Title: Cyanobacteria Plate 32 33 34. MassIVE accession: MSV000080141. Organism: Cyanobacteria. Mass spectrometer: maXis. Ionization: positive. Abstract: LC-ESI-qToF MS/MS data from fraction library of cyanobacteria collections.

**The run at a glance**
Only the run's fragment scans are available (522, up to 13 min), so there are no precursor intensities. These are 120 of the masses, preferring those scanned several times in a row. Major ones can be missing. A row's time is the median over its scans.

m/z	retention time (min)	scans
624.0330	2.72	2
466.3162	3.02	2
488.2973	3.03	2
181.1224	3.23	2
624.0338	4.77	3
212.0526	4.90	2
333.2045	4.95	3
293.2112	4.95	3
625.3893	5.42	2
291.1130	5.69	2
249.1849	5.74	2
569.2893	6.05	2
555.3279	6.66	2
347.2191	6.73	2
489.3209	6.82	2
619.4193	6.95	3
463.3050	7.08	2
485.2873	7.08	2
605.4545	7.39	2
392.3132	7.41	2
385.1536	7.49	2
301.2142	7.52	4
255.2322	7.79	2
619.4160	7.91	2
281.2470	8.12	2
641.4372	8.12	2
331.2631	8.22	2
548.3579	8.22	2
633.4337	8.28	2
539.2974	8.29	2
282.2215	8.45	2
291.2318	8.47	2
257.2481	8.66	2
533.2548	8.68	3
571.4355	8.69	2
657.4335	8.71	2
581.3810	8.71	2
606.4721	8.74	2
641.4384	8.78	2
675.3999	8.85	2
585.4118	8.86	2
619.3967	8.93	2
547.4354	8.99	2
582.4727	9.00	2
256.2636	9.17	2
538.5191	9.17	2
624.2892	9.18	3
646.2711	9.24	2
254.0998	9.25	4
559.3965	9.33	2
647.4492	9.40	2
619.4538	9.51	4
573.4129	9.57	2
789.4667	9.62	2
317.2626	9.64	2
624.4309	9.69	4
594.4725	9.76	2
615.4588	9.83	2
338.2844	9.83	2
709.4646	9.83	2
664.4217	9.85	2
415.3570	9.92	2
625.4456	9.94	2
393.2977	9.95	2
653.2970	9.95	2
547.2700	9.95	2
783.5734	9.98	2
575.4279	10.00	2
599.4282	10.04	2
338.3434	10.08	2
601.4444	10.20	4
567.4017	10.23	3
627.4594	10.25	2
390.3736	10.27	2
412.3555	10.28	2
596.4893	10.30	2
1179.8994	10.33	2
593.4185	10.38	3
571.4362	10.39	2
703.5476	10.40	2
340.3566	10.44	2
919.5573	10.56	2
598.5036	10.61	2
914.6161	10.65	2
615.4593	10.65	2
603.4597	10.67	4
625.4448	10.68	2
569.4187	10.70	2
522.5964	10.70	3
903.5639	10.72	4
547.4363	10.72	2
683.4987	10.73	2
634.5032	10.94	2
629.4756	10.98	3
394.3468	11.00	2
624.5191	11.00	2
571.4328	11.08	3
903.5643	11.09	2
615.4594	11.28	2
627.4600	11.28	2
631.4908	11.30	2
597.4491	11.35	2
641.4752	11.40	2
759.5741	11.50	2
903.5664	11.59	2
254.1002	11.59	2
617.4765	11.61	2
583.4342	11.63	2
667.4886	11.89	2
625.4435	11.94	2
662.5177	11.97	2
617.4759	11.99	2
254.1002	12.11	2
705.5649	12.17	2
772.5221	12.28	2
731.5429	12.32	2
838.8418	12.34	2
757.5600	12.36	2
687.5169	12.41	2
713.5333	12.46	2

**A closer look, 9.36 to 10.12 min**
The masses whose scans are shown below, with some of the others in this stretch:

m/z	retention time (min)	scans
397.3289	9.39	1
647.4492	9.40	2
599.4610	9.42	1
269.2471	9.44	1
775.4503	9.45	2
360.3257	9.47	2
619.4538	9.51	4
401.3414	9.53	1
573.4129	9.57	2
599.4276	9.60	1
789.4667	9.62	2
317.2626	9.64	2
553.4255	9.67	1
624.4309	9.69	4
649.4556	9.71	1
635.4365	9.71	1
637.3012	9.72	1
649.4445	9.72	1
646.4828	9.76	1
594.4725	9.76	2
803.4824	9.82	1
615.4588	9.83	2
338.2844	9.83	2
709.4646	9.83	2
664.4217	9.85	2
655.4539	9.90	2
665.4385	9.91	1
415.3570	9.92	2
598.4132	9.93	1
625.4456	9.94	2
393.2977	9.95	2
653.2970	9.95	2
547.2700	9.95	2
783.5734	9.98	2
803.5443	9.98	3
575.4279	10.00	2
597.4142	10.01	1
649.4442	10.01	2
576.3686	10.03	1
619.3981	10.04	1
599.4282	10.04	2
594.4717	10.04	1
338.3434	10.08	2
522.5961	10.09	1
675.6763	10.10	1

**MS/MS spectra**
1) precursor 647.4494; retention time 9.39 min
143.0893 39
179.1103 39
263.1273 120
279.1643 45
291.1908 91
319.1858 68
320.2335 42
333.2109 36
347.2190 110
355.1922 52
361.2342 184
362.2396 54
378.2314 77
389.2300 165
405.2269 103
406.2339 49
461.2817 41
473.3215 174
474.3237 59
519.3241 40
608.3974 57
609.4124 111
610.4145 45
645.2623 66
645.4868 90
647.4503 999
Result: Assigned ions: 473.3215 C27H46NaO5+, 389.2300 C21H34NaO5+, 361.2342 C20H34NaO4+, 263.1273 C15H19O4+. Best ion formula, uncertain: C36H64NaO8+. Estimated probability 0.55.

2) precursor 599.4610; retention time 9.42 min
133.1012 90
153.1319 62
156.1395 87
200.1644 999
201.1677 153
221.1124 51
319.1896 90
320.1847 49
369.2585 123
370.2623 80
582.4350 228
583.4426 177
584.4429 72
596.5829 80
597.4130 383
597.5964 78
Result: Mass differences fit NH3 to 582.4350. Low-mass fragments fit 133.1012 C10H13+. No confident formula. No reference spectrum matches.

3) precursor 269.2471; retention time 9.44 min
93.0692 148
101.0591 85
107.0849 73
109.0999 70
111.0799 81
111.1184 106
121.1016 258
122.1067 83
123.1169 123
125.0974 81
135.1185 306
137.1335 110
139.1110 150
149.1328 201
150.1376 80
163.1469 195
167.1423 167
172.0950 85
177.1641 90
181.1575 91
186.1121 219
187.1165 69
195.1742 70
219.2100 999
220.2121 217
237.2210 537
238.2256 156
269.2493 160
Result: Mass differences fit CH4O to 237.2210. Peaks explained: 237.2210 C16H29O+, 219.2100 C16H27+, 121.1016 C9H13+. Composition C17H33O2+; not identified further. Estimated probability 1.00. Likely class: Fatty Acyls.

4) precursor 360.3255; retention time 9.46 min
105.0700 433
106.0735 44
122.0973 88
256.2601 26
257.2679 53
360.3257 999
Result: Fragment formulas: 122.0973 C8H12N+, 105.0700 C8H9+. Likely C16 0 N-Acyl 2-phenylethylamine, CCCCCCCCCCCCCCCC(=O)NCCc1ccccc1 or a close isomer (C24H41NO, [M+H]+). Estimated probability 0.80. Likely class: Fatty Acyls.

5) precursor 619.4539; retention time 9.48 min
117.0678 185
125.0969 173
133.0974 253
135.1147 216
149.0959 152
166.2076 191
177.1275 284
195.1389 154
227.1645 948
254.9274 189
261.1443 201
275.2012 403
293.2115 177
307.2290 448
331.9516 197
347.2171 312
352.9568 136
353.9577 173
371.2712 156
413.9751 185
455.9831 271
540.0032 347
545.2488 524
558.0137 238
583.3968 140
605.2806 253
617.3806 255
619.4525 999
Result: Assigned product ions: 347.2171 C19H32NaO4+, 275.2012 C18H27O2+, 227.1645 C13H23O3+. Best ion formula, uncertain: C35H64NaO7+.

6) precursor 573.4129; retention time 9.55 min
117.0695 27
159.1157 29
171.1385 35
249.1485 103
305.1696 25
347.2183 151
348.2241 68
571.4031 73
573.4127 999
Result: Low-mass fragments fit 171.1385 C10H19O2+, 117.0695 C9H9+. No confident formula. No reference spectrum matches.

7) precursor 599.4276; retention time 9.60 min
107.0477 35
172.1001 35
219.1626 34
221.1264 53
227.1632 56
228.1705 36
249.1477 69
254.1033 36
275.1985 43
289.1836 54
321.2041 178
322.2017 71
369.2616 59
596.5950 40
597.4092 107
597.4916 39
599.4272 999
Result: Tentative formulas, best first: C32H59N2O8+ 0.08. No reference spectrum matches.

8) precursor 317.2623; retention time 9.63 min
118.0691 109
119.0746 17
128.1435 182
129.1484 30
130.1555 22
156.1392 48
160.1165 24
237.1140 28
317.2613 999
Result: Fragment formulas: 128.1435 C8H18N+, 118.0691 C5H12NS+. Best ion formula, uncertain: C17H37N2OS+. Estimated probability 0.50.
Chance of each structure for C17H36N2OS [M+H]+:
CCCCN(CCCC)SC(=O)N(CCCC)CCCC (in silico): 0.19
other: 0.81

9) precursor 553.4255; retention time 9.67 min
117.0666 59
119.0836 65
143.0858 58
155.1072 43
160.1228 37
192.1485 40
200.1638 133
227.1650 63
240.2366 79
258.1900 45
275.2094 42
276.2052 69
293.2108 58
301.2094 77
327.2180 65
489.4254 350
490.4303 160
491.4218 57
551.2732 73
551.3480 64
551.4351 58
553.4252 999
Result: Low-mass fragments fit 155.1072 C9H15O2+, 143.0858 C11H11+. No confident formula. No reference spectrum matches.

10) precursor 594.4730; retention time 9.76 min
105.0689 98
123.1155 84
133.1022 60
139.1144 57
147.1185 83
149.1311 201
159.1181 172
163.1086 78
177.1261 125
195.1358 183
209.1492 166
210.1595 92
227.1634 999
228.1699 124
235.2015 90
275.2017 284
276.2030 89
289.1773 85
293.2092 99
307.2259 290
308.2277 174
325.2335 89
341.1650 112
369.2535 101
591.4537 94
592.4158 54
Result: Best ion formula, uncertain: C35H64NO6+.

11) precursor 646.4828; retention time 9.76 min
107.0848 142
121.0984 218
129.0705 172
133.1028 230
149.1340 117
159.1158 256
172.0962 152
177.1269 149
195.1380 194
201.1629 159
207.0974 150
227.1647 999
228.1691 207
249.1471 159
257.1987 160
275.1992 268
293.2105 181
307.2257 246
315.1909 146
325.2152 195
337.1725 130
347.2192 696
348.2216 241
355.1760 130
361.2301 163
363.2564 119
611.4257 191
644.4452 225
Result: Low-mass fragments fit 129.0705 C10H9+, 107.0848 C8H11+. No confident formula. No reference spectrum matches.

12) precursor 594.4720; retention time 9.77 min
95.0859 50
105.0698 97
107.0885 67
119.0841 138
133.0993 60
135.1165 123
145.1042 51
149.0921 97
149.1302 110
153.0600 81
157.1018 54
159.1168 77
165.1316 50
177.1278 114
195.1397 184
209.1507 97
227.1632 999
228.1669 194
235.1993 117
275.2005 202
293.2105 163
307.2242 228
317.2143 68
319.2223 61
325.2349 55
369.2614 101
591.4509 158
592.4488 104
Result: Fragment formulas: 369.2614 C21H37O5+, 293.2105 C18H29O3+, 275.2005 C18H27O2+, 227.1632 C13H23O3+, 177.1278 C12H17O+, 135.1165 C10H15+. Best ion formula, uncertain: C35H64NO6+.

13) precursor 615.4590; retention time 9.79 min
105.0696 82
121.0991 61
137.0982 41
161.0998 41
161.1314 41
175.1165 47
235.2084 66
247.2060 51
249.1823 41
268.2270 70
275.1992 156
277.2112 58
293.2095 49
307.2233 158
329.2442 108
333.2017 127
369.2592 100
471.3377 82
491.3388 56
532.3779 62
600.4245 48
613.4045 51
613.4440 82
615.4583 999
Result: Fragments: 369.2592 C19H38NaO5+, 333.2017 C18H30NaO4+, 329.2442 C20H34NaO2+, 307.2233 C17H32NaO3+. Best ion formula, uncertain: C36H64NaO6+. Estimated probability 0.55.

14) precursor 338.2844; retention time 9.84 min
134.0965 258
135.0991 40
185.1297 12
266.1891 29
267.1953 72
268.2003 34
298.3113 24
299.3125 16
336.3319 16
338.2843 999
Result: Best ion formula, uncertain: C24H36N+. A better scan would help confirm this. Estimated probability 0.68.

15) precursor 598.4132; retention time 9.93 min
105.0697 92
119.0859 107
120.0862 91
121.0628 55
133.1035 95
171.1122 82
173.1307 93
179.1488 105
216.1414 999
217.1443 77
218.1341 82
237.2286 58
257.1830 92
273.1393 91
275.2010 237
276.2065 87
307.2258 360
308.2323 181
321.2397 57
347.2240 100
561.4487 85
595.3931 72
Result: Low-mass fragments fit 119.0859 C9H11+, 105.0697 C8H9+. No confident formula. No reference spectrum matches.

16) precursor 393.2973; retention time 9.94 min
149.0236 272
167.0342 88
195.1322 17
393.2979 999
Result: Best ion formula, uncertain: C22H42NaO4+.

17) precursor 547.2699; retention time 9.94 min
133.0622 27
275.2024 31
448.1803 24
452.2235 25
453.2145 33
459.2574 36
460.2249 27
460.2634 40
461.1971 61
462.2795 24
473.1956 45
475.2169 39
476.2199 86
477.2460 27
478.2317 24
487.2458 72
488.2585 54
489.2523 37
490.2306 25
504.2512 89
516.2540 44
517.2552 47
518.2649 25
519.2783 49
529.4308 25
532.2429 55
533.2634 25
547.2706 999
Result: Mass differences fit C2H4O2 to 487.2458. Tentative formulas, best first: C28H44NaO7S+ 0.11. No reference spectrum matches.

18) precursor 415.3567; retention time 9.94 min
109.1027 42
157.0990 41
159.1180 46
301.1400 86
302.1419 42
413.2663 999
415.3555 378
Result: Composition C28H47O2+; not identified further. A better scan would help confirm this. Some main peaks are unassigned, so the spectrum may be mixed.

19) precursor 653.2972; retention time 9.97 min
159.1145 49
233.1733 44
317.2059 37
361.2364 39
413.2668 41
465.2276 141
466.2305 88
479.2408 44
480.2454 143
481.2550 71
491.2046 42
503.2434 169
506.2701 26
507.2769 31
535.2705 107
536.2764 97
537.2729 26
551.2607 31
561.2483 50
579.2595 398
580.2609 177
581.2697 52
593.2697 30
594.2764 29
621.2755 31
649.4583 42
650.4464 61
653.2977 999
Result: Fragments: 579.2595 C34H35N4O5+, 480.2454 C34H30N3+. Likely formula C37H40N4O7 ([M+H]+, ion C37H41N4O7+). Estimated probability 0.75.
Chance of each structure for C37H40N4O7 [M+H]+:
C=Cc1c2[nH]c(c1C)C=C1N=C(C(=C(O)C(=O)OC)C3=NC(=CC4=NC(=C2)C(C)=C4CC)C(C)=C3C(=O)OC)C(CCC(=O)OC)C1C: 0.12
other: 0.88

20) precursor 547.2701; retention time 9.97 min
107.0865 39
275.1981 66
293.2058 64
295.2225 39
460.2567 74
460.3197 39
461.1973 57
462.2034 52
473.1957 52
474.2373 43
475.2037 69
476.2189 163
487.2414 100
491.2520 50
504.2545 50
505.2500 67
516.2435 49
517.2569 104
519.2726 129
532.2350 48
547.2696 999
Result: Mass differences fit CO to 519.2726, CH2O to 517.2569. Low-mass fragments fit 107.0865 C8H11+. No confident formula. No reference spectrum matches.

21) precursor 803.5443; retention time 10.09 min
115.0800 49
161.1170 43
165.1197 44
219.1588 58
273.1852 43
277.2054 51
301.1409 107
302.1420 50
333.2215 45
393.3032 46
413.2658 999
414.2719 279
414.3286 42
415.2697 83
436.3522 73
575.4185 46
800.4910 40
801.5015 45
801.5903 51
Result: Assigned product ions: 333.2215 C24H29O+, 301.1409 C16H22NaO4+, 219.1588 C11H23O4+, 161.1170 C8H17O3+. Composition C48H76NaO8+; not identified further. Estimated probability 0.98. Likely class: Steroids and steroid derivatives.

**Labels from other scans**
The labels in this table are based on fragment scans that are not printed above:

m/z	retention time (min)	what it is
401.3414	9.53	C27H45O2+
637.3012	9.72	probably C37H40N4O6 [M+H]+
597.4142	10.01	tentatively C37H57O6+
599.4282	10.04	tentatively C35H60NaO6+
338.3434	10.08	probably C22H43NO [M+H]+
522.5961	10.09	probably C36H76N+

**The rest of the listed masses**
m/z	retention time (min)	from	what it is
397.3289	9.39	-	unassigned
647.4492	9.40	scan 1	tentatively C36H64NaO8+
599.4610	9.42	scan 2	unassigned
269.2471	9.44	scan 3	C17H33O2+
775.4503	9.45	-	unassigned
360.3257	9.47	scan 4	likely C16 0 N-Acyl 2-phenylethylamine or an isomer, C24H41NO [M+H]+
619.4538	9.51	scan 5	tentatively C35H64NaO7+
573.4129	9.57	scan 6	unassigned
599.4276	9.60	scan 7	unassigned
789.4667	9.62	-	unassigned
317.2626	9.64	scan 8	tentatively C17H37N2OS+
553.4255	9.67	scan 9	unassigned
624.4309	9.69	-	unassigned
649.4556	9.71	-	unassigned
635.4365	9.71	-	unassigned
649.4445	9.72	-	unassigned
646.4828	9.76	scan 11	unassigned
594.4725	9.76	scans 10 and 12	tentatively C35H64NO6+
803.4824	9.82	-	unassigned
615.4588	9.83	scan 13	tentatively C36H64NaO6+
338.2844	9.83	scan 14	tentatively C24H36N+
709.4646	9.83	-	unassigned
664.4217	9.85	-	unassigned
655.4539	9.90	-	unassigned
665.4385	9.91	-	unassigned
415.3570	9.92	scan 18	probably C28H47O2+ (the spectrum may be mixed)
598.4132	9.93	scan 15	unassigned
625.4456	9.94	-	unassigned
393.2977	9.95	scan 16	tentatively C22H42NaO4+
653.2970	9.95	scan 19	probably C37H40N4O7 [M+H]+
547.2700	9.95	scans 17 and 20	unassigned
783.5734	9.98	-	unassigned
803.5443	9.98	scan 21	C48H76NaO8+
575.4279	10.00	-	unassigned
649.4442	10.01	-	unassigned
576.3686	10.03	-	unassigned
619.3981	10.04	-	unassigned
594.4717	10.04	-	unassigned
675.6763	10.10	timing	probably [2M+H]+ of the molecule that gives 338.3434 (C22H43NO)

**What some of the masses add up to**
- At 10.08 min, 2 masses probably come from one molecule, C22H43NO: 338.3434 [M+H]+ and 675.6763 [2M+H]+.